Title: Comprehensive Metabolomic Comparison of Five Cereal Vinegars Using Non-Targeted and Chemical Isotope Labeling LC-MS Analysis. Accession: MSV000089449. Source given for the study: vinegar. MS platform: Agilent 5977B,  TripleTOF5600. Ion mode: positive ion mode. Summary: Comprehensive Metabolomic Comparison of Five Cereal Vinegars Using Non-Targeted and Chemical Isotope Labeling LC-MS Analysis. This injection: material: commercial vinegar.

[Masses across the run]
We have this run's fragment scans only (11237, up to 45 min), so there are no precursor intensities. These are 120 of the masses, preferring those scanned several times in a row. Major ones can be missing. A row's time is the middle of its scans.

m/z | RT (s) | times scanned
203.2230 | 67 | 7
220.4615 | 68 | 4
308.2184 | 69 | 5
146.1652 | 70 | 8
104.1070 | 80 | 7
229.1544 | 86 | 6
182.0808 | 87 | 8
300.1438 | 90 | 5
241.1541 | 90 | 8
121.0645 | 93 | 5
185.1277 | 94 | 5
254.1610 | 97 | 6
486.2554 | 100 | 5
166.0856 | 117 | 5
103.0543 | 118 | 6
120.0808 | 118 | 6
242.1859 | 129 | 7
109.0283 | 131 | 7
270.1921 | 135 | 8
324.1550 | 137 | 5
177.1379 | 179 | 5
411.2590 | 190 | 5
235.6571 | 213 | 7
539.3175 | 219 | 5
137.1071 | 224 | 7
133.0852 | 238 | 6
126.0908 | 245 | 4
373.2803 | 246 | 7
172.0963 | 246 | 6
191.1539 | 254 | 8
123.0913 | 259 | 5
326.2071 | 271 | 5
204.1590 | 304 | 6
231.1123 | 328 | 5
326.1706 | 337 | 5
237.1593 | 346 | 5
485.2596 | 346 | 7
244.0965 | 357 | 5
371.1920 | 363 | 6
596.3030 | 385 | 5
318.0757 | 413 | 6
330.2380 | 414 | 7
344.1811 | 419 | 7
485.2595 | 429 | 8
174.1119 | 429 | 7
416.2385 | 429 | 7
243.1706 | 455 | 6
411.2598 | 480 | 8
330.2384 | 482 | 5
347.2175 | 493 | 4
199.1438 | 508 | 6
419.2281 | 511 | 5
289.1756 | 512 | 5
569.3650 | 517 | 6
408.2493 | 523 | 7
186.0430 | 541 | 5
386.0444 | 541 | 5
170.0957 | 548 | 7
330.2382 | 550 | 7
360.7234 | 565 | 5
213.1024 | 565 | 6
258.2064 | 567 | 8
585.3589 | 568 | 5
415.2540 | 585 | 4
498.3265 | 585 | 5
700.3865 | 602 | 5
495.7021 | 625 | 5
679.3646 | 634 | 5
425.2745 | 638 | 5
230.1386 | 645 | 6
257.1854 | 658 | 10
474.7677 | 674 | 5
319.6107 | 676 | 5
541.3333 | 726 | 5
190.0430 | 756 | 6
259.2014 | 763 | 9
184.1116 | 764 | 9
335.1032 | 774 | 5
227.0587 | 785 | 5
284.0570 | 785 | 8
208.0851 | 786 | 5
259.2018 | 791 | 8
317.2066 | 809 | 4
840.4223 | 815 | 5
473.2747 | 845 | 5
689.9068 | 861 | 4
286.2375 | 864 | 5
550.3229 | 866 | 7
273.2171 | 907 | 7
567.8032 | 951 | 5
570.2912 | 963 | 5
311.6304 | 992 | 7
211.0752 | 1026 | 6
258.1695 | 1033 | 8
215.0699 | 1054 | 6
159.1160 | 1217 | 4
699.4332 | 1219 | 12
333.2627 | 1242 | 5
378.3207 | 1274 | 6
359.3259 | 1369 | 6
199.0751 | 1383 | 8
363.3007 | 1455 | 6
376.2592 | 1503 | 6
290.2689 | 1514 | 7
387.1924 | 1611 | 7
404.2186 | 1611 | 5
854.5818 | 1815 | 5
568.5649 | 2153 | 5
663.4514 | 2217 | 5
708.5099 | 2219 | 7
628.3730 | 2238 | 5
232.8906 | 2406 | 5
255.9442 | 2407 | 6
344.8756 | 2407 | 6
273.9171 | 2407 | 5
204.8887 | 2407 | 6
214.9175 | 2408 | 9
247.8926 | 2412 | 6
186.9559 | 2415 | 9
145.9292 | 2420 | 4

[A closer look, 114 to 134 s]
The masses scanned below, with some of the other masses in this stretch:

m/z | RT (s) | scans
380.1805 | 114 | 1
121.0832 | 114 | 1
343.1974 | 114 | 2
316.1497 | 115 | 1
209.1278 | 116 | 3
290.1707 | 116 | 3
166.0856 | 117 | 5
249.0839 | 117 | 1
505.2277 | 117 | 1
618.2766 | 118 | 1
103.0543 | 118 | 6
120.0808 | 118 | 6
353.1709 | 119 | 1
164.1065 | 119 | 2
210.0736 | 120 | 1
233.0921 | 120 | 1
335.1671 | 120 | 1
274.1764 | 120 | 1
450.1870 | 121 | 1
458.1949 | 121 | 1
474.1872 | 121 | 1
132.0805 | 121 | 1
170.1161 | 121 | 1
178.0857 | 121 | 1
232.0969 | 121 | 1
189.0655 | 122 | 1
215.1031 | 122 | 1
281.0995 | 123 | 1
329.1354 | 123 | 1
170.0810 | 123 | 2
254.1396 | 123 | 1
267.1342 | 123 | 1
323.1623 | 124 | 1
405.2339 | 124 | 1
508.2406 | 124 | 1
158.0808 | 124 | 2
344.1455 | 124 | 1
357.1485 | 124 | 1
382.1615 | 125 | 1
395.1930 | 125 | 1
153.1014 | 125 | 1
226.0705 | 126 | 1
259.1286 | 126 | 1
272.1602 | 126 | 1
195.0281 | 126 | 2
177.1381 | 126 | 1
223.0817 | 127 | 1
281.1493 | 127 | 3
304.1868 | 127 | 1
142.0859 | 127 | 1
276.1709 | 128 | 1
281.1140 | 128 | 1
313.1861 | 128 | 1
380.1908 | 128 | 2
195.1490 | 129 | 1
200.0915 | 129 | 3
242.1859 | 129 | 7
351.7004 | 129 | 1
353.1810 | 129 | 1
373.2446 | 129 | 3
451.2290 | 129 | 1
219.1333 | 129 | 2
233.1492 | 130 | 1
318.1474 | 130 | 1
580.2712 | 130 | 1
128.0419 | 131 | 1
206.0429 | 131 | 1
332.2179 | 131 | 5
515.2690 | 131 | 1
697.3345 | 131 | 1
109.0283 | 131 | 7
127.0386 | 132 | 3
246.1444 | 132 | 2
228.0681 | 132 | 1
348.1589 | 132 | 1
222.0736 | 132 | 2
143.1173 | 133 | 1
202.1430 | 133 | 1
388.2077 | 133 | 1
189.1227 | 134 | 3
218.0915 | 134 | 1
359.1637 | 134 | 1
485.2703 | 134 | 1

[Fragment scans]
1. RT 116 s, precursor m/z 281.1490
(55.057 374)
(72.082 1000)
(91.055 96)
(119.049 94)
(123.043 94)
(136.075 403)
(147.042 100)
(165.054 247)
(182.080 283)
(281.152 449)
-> Composition C14H21N2O4+; not identified further. This scan alone may not settle the call.

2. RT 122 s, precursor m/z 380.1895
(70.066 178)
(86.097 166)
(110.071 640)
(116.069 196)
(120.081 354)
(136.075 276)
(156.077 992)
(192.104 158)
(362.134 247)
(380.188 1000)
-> Low-mass fragments fit 120.081 C8H10N+, 86.097 C5H12N+, 70.066 C4H8N+.

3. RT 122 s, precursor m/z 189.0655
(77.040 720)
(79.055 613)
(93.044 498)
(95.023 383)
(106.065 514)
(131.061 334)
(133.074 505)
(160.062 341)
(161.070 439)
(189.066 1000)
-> Composition C10H9N2O2+; not identified further. May be an in-source fragment.
Assigned peaks:
- 79.055: C6H7+
- 93.044: C5H5N2+ (loss of C5H4O2)
- 95.023: C4H3N2O+ (loss of C6H6O)
- 106.065: C7H8N+ (loss of C3HNO2)
- 131.061: C8H7N2+ (loss of C2H2O2)
- 189.066: C10H9N2O2+ (precursor)

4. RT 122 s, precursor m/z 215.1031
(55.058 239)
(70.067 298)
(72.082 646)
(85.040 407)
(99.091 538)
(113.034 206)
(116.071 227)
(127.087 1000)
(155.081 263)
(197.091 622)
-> C9H15N2O4+; most likely C9H14N2O4 as [M+H]+. No structure assigned.
Assigned peaks:
- 85.040: C3H5N2O+
- 99.091: C5H11N2+
- 113.034: C4H5N2O2+
- 116.071: C5H10NO2+ (loss of C4H5NO2)
- 127.087: C6H11N2O+ (loss of C3H4O3)
- 155.081: C7H11N2O2+ (loss of C2H4O2)

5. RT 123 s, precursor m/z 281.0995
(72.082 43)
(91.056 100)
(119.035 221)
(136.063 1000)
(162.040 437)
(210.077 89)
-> [M+H]+ of C10H12N6O4; best candidate, uncertain: 3-hydroxy-2-(7H-purin-6-ylcarbamoylamino)butanoic acid, CC(O)C(NC(=O)Nc1ncnc2nc[nH]c12)C(=O)O.
Assigned peaks:
- 72.082: C4H10N+
- 136.063: C5H6N5+
Structure candidates for C10H12N6O4 [M+H]+, most likely first:
- 3-hydroxy-2-(7H-purin-6-ylcarbamoylamino)butanoic acid, CC(O)C(NC(=O)Nc1ncnc2nc[nH]c12)C(=O)O 60%
- other 40%

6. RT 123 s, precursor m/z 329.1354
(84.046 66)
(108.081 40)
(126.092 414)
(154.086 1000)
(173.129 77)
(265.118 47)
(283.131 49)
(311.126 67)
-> Low-mass fragments fit 84.046 C4H6NO+. Candidate ion formulas, none certain: C14H21N2O7+ 0.33.

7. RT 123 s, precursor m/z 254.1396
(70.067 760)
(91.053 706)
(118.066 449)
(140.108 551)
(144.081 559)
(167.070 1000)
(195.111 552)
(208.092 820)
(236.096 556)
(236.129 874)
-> Best ion formula, uncertain: C13H20NO4+. This scan alone may not settle the call.

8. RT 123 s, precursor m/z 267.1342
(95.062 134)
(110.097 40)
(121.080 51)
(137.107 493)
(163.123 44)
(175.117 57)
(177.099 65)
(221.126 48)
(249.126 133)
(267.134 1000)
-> Best ion formula, uncertain: C13H19N2O4+. The call may need more than this one scan.
Assigned peaks:
- 110.097: C7H12N+
- 137.107: C8H13N2+
- 163.123: C10H15N2+
- 267.134: C13H19N2O4+ (precursor)

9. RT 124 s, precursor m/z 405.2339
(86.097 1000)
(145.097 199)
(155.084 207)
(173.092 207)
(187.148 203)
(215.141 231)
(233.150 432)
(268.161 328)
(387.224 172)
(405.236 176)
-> Best ion formula, uncertain: C17H33N4O7+.
Assigned peaks:
- 86.097: C5H12N+
- 145.097: C6H13N2O2+
- 173.092: C7H13N2O3+
- 187.148: C14H19+
- 215.141: C13H17N3+•
- 233.150: C10H21N2O4+
- 387.224: C17H31N4O6+ (loss of H2O)
- 405.236: C17H33N4O7+ (precursor)

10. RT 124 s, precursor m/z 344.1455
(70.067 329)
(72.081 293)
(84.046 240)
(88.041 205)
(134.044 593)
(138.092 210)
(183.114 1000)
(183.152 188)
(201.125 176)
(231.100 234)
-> Low-mass fragments fit 72.081 C4H10N+.

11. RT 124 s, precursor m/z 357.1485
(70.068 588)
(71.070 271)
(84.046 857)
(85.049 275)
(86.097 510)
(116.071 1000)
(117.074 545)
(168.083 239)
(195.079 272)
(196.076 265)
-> Composition C15H22N3O7+; not identified further. The selected precursor is its M+1 isotope peak.

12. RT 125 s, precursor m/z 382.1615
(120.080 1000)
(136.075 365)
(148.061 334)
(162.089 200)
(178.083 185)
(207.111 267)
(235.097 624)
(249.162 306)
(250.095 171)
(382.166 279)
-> Tentatively Phe-Ser-Glu, NC(Cc1ccccc1)C(=O)NC(CO)C(=O)NC(CCC(=O)O)C(=O)O or a related isomer (C17H23N3O7, [M+H]+). Class: Polypeptides.
Assigned peaks:
- 120.080: C8H10N+
- 136.075: C8H10NO+
- 148.061: C5H10NO4+
- 178.083: C5H12N3O4+
- 235.097: C13H15O4+
- 250.095: C12H14N2O4+•
- 382.166: C17H24N3O7+ (precursor)
Structure candidates for C17H23N3O7 [M+H]+, most likely first:
- Phe-Ser-Glu, NC(Cc1ccccc1)C(=O)NC(CO)C(=O)NC(CCC(=O)O)C(=O)O 21%
- other 79%

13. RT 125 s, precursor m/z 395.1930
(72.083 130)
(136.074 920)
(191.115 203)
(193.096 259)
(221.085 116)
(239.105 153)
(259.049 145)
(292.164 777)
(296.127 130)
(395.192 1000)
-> Best ion formula, uncertain: C18H27N4O6+.
Assigned peaks:
- 191.115: C6H15N4O3+
- 221.085: C15H11NO+•
- 239.105: C11H15N2O4+
- 292.164: C15H22N3O3+
- 395.192: C18H27N4O6+ (precursor)

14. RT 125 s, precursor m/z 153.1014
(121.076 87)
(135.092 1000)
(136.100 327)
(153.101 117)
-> C8H13N2O+; most likely C8H12N2O as [M+H]+. No structure assigned.
Assigned peaks:
- 121.076: C7H9N2+ (loss of CH4O)
- 135.092: C8H11N2+ (loss of H2O)
- 136.100: C8H12N2+•
- 153.101: C8H13N2O+ (precursor)

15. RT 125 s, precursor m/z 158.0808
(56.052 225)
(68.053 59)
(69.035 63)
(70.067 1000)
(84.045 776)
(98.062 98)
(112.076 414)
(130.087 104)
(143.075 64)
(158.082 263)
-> C7H12NO3+; most likely C7H11NO3 as [M+H]+. No structure assigned. This scan alone may not settle the call.
Assigned peaks:
- 84.045: C4H6NO+ (loss of C3H6O2)
- 112.076: C6H10NO+ (loss of CH2O2)
- 130.087: C6H12NO2+ (loss of CO)
- 158.082: C7H12NO3+ (precursor)

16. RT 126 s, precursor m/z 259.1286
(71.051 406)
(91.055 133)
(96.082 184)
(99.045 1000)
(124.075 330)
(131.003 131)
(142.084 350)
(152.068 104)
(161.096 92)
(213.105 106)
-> Best ion formula, uncertain: C11H19N2O5+.

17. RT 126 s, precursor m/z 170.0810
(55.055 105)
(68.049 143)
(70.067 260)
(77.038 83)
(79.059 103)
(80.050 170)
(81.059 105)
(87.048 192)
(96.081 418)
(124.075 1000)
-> Composition C8H12NO3+; not identified further.
Assigned peaks:
- 55.055: C4H7+
- 68.049: C4H6N+
- 77.038: C6H5+ (loss of C2H7NO3)
- 80.050: C5H6N+ (loss of C3H6O3)
- 96.081: C6H10N+ (loss of C2H2O3)
- 124.075: C7H10NO+ (loss of CH2O2)

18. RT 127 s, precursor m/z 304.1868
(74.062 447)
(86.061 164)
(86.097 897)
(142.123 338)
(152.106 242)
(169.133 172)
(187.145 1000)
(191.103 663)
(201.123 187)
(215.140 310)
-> C13H26N3O5+; most likely C13H25N3O5 as [M+H]+. No structure assigned.
Assigned peaks:
- 86.097: C5H12N+
- 142.123: C8H16NO+
- 152.106: C9H14NO+
- 169.133: C9H17N2O+
- 187.145: C9H19N2O2+
- 191.103: C7H15N2O4+
- 201.123: C9H17N2O3+
- 215.140: C10H19N2O3+ (loss of C3H7NO2)
Structure candidates for C13H25N3O5 [M+H]+, most likely first:
- Ile-Thr-Ala, CCC(C)C(N)C(=O)NC(C(=O)NC(C)C(=O)O)C(C)O 45%
- Leu-Thr-Ala, CC(C)CC(N)C(=O)NC(C(=O)NC(C)C(=O)O)C(C)O 6%
- other 49%

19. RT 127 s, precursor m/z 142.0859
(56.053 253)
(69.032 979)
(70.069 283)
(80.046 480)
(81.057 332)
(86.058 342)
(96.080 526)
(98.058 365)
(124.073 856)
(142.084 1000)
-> Mass differences fit CH2O2 to 96.080.

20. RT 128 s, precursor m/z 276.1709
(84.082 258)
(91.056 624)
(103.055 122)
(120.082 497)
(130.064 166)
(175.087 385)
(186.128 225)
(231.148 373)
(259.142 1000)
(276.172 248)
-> Composition C15H22N3O2+; not identified further. This scan alone may not settle the call.

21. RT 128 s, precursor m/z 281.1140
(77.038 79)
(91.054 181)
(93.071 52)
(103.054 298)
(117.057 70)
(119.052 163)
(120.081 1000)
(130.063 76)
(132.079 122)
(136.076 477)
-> C13H17N2O5+; most likely C13H16N2O5 as [M+H]+. No structure assigned.
Assigned peaks:
- 77.038: C6H5+
- 91.054: C7H7+
- 93.071: C7H9+
- 103.054: C8H7+
- 120.081: C8H10N+
- 136.076: C8H10NO+
Structure candidates for C13H16N2O5 [M+H]+, most likely first:
- H-phe-asp-oh, NC(Cc1ccccc1)C(=O)NC(CC(=O)O)C(=O)O 38%
- Asp-Phe, NC(CC(=O)O)C(=O)NC(Cc1ccccc1)C(=O)O 9%
- other 53%

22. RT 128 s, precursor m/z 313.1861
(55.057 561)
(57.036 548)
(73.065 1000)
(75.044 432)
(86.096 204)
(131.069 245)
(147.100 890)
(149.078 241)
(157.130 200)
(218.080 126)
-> Low-mass fragments fit 86.096 C5H12N+, 75.044 C3H7O2+.

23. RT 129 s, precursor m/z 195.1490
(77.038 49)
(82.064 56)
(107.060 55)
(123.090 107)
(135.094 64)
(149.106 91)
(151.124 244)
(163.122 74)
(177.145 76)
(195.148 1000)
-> Best ion formula, uncertain: C11H19N2O+. This ion alone may not settle the call.

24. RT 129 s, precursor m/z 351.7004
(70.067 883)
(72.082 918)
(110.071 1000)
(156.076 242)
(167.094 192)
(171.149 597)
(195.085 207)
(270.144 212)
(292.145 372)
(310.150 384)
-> Low-mass fragments fit 110.071 C5H8N3+.

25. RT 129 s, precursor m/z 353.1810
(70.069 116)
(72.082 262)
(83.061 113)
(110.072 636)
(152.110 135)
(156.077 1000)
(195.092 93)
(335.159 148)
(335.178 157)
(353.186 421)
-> Best ion formula, uncertain: C16H25N4O5+.
Assigned peaks:
- 83.061: C4H7N2+
- 110.072: C5H8N3+
- 156.077: C6H10N3O2+
- 195.092: C13H11N2+
- 353.186: C16H25N4O5+ (precursor)

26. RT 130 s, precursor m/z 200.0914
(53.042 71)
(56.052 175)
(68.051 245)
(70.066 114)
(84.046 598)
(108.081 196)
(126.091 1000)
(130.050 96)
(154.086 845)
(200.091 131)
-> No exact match. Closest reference: 2,6-Piperidinedicarboxylic acid, O=C(O)C1CCCC(C(=O)O)N1 ([M+H]+ 174.0761), shifted by +26.0157 (+C2H2). That gives C9H13NO4 ([M+H]+). The formula is firmer than the structure.
Assigned peaks:
- 70.066: C4H8N+
- 84.046: C4H6NO+
- 108.081: C7H10N+ (loss of C2H4O4)
- 126.091: C7H12NO+ (loss of C2H2O3)
- 154.086: C8H12NO2+ (loss of CH2O2)
- 200.091: C9H14NO4+ (precursor)

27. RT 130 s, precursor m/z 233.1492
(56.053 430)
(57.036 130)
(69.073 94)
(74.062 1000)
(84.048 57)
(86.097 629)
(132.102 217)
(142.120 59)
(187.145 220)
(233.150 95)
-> Best ion formula, uncertain: C10H21N2O4+. May be an in-source fragment. Much of the strong signal is not assigned to this ion.

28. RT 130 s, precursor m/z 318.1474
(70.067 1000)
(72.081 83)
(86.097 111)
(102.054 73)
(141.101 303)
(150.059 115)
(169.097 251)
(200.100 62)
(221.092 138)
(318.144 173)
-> C13H24N3O4S+; most likely C13H23N3O4S as [M+H]+. No structure assigned.

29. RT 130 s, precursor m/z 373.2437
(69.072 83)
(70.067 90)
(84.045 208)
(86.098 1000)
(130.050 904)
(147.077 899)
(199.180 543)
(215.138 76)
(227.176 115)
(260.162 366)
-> C17H33N4O5+; most likely C17H32N4O5 as [M+H]+. No structure assigned.
Assigned peaks:
- 84.045: C4H6NO+
- 86.098: C5H12N+
- 130.050: C5H8NO3+
- 147.077: C5H11N2O3+
- 199.180: C11H23N2O+
- 227.176: C12H23N2O2+
- 260.162: C11H22N3O4+
Structure candidates for C17H32N4O5 [M+H]+, most likely first:
- Leu-Leu-Gln, CC(C)CC(N)C(=O)NC(CC(C)C)C(=O)NC(CCC(N)=O)C(=O)O 12%
- Ile-Ile-Gln, CCC(C)C(N)C(=O)NC(C(=O)NC(CCC(N)=O)C(=O)O)C(C)CC 9%
- Leu-Ile-Gln, CCC(C)C(NC(=O)C(N)CC(C)C)C(=O)NC(CCC(N)=O)C(=O)O 8%
- Ile-Leu-Gln, CCC(C)C(N)C(=O)NC(CC(C)C)C(=O)NC(CCC(N)=O)C(=O)O 7%
- other 64%

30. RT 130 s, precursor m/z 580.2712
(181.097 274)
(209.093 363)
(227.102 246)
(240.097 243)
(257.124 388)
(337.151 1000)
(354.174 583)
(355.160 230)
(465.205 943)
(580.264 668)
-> No annotation.

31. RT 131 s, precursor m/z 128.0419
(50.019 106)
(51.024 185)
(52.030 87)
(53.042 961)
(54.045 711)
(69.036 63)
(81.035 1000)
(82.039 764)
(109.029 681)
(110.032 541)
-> Composition C6H7O3+; not identified further. The selected precursor is its M+1 isotope peak.

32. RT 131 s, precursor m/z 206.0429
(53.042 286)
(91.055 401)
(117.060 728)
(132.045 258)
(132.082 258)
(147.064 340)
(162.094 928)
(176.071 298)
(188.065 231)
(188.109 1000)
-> Unknown.

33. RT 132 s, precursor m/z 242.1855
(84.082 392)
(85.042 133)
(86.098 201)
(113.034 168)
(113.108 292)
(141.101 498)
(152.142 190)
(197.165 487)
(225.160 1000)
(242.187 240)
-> C12H24N3O2+; most likely C12H23N3O2 as [M+H]+. No structure assigned.
Assigned peaks:
- 84.082: C5H10N+
- 113.034: C4H5N2O2+
- 113.108: C6H13N2+
- 141.101: C7H13N2O+
- 197.165: C11H21N2O+ (loss of CH3NO)
- 225.160: C12H21N2O2+ (loss of NH3)
- 242.187: C12H24N3O2+ (precursor)
Structure candidates for C12H23N3O2 [M+H]+, most likely first:
- 3-(4-aminobutyl)-6-(2-methylpropyl)piperazine-2,5-dione, CC(C)CC1NC(=O)C(CCCCN)NC1=O 34%
- 3-(4-aminobutyl)-6-[(2S)-butan-2-yl]piperazine-2,5-dione, CCC(C)C1NC(=O)C(CCCCN)NC1=O (in silico) 12%
- other 54%

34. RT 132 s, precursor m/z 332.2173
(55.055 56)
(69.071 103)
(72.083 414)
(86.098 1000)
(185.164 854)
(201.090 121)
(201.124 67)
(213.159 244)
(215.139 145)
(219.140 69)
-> C15H30N3O5+; most likely C15H29N3O5 as [M+H]+. No structure assigned.

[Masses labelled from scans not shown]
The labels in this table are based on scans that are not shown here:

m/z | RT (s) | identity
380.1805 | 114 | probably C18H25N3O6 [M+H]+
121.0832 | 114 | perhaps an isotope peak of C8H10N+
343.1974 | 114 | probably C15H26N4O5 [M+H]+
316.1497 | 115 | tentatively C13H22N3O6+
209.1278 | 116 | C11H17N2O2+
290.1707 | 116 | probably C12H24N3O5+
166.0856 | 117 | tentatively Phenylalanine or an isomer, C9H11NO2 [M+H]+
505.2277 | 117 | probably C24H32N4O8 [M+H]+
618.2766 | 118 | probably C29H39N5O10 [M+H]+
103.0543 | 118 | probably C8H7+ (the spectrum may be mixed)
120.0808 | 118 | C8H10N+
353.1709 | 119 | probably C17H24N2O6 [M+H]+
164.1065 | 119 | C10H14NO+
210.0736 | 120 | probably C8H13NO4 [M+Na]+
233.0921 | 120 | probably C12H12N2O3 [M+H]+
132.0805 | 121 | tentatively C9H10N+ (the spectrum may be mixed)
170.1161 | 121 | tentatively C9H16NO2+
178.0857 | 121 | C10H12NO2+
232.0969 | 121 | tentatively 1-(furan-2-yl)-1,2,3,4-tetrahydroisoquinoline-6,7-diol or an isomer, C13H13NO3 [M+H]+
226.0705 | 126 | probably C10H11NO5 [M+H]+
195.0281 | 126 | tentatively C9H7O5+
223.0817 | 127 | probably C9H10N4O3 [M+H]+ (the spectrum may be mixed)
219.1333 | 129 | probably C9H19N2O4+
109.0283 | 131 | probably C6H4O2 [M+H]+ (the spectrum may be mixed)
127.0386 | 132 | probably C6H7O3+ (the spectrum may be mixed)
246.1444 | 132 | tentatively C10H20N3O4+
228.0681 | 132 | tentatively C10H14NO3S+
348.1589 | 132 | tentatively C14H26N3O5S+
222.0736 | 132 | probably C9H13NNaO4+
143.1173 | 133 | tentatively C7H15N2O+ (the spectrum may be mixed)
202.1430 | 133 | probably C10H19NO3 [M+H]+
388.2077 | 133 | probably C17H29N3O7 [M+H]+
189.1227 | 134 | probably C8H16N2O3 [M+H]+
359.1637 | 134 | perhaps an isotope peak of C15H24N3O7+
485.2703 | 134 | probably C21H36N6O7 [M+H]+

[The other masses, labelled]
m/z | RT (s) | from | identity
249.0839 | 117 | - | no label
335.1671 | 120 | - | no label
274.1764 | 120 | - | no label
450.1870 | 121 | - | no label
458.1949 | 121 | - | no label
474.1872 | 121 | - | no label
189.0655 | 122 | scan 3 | C10H9N2O2+
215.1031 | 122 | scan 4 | probably C9H14N2O4 [M+H]+
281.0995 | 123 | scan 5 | tentatively 3-hydroxy-2-(7H-purin-6-ylcarbamoylamino)butanoic acid, C10H12N6O4 [M+H]+
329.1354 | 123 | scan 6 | no label
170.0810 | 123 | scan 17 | C8H12NO3+
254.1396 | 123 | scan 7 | tentatively C13H20NO4+
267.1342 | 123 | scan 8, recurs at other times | tentatively C13H19N2O4+ (perhaps background, or a peak's tail)
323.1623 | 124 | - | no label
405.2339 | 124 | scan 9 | tentatively C17H33N4O7+
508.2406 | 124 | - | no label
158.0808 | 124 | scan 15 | probably C7H11NO3 [M+H]+
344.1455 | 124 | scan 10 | no label
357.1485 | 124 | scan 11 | perhaps an isotope peak of C15H22N3O7+
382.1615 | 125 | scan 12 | tentatively Phe-Ser-Glu or an isomer, C17H23N3O7 [M+H]+
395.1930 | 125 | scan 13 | tentatively C18H27N4O6+
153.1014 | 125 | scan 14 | probably C8H12N2O [M+H]+
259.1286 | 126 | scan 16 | tentatively C11H19N2O5+
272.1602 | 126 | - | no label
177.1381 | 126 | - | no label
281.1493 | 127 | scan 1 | probably C14H21N2O4+
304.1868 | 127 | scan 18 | probably C13H25N3O5 [M+H]+
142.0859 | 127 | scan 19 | no label
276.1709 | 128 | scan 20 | probably C15H22N3O2+
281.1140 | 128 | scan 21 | probably C13H16N2O5 [M+H]+
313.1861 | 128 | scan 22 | no label
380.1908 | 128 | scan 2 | no label
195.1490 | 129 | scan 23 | tentatively C11H19N2O+
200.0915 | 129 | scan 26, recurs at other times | probably C9H13NO4 [M+H]+ (perhaps background, or a peak's tail)
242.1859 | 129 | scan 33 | probably C12H23N3O2 [M+H]+
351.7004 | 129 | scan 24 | no label
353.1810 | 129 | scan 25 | tentatively C16H25N4O5+
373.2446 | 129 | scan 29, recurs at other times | probably C17H32N4O5 [M+H]+ (perhaps background, or a peak's tail)
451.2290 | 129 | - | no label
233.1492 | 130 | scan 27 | tentatively C10H21N2O4+ (the spectrum may be mixed)
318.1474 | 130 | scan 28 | probably C13H23N3O4S [M+H]+
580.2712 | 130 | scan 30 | no label
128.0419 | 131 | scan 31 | perhaps an isotope peak of C6H7O3+
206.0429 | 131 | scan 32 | no label
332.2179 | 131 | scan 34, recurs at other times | probably C15H29N3O5 [M+H]+ (perhaps background, or a peak's tail)
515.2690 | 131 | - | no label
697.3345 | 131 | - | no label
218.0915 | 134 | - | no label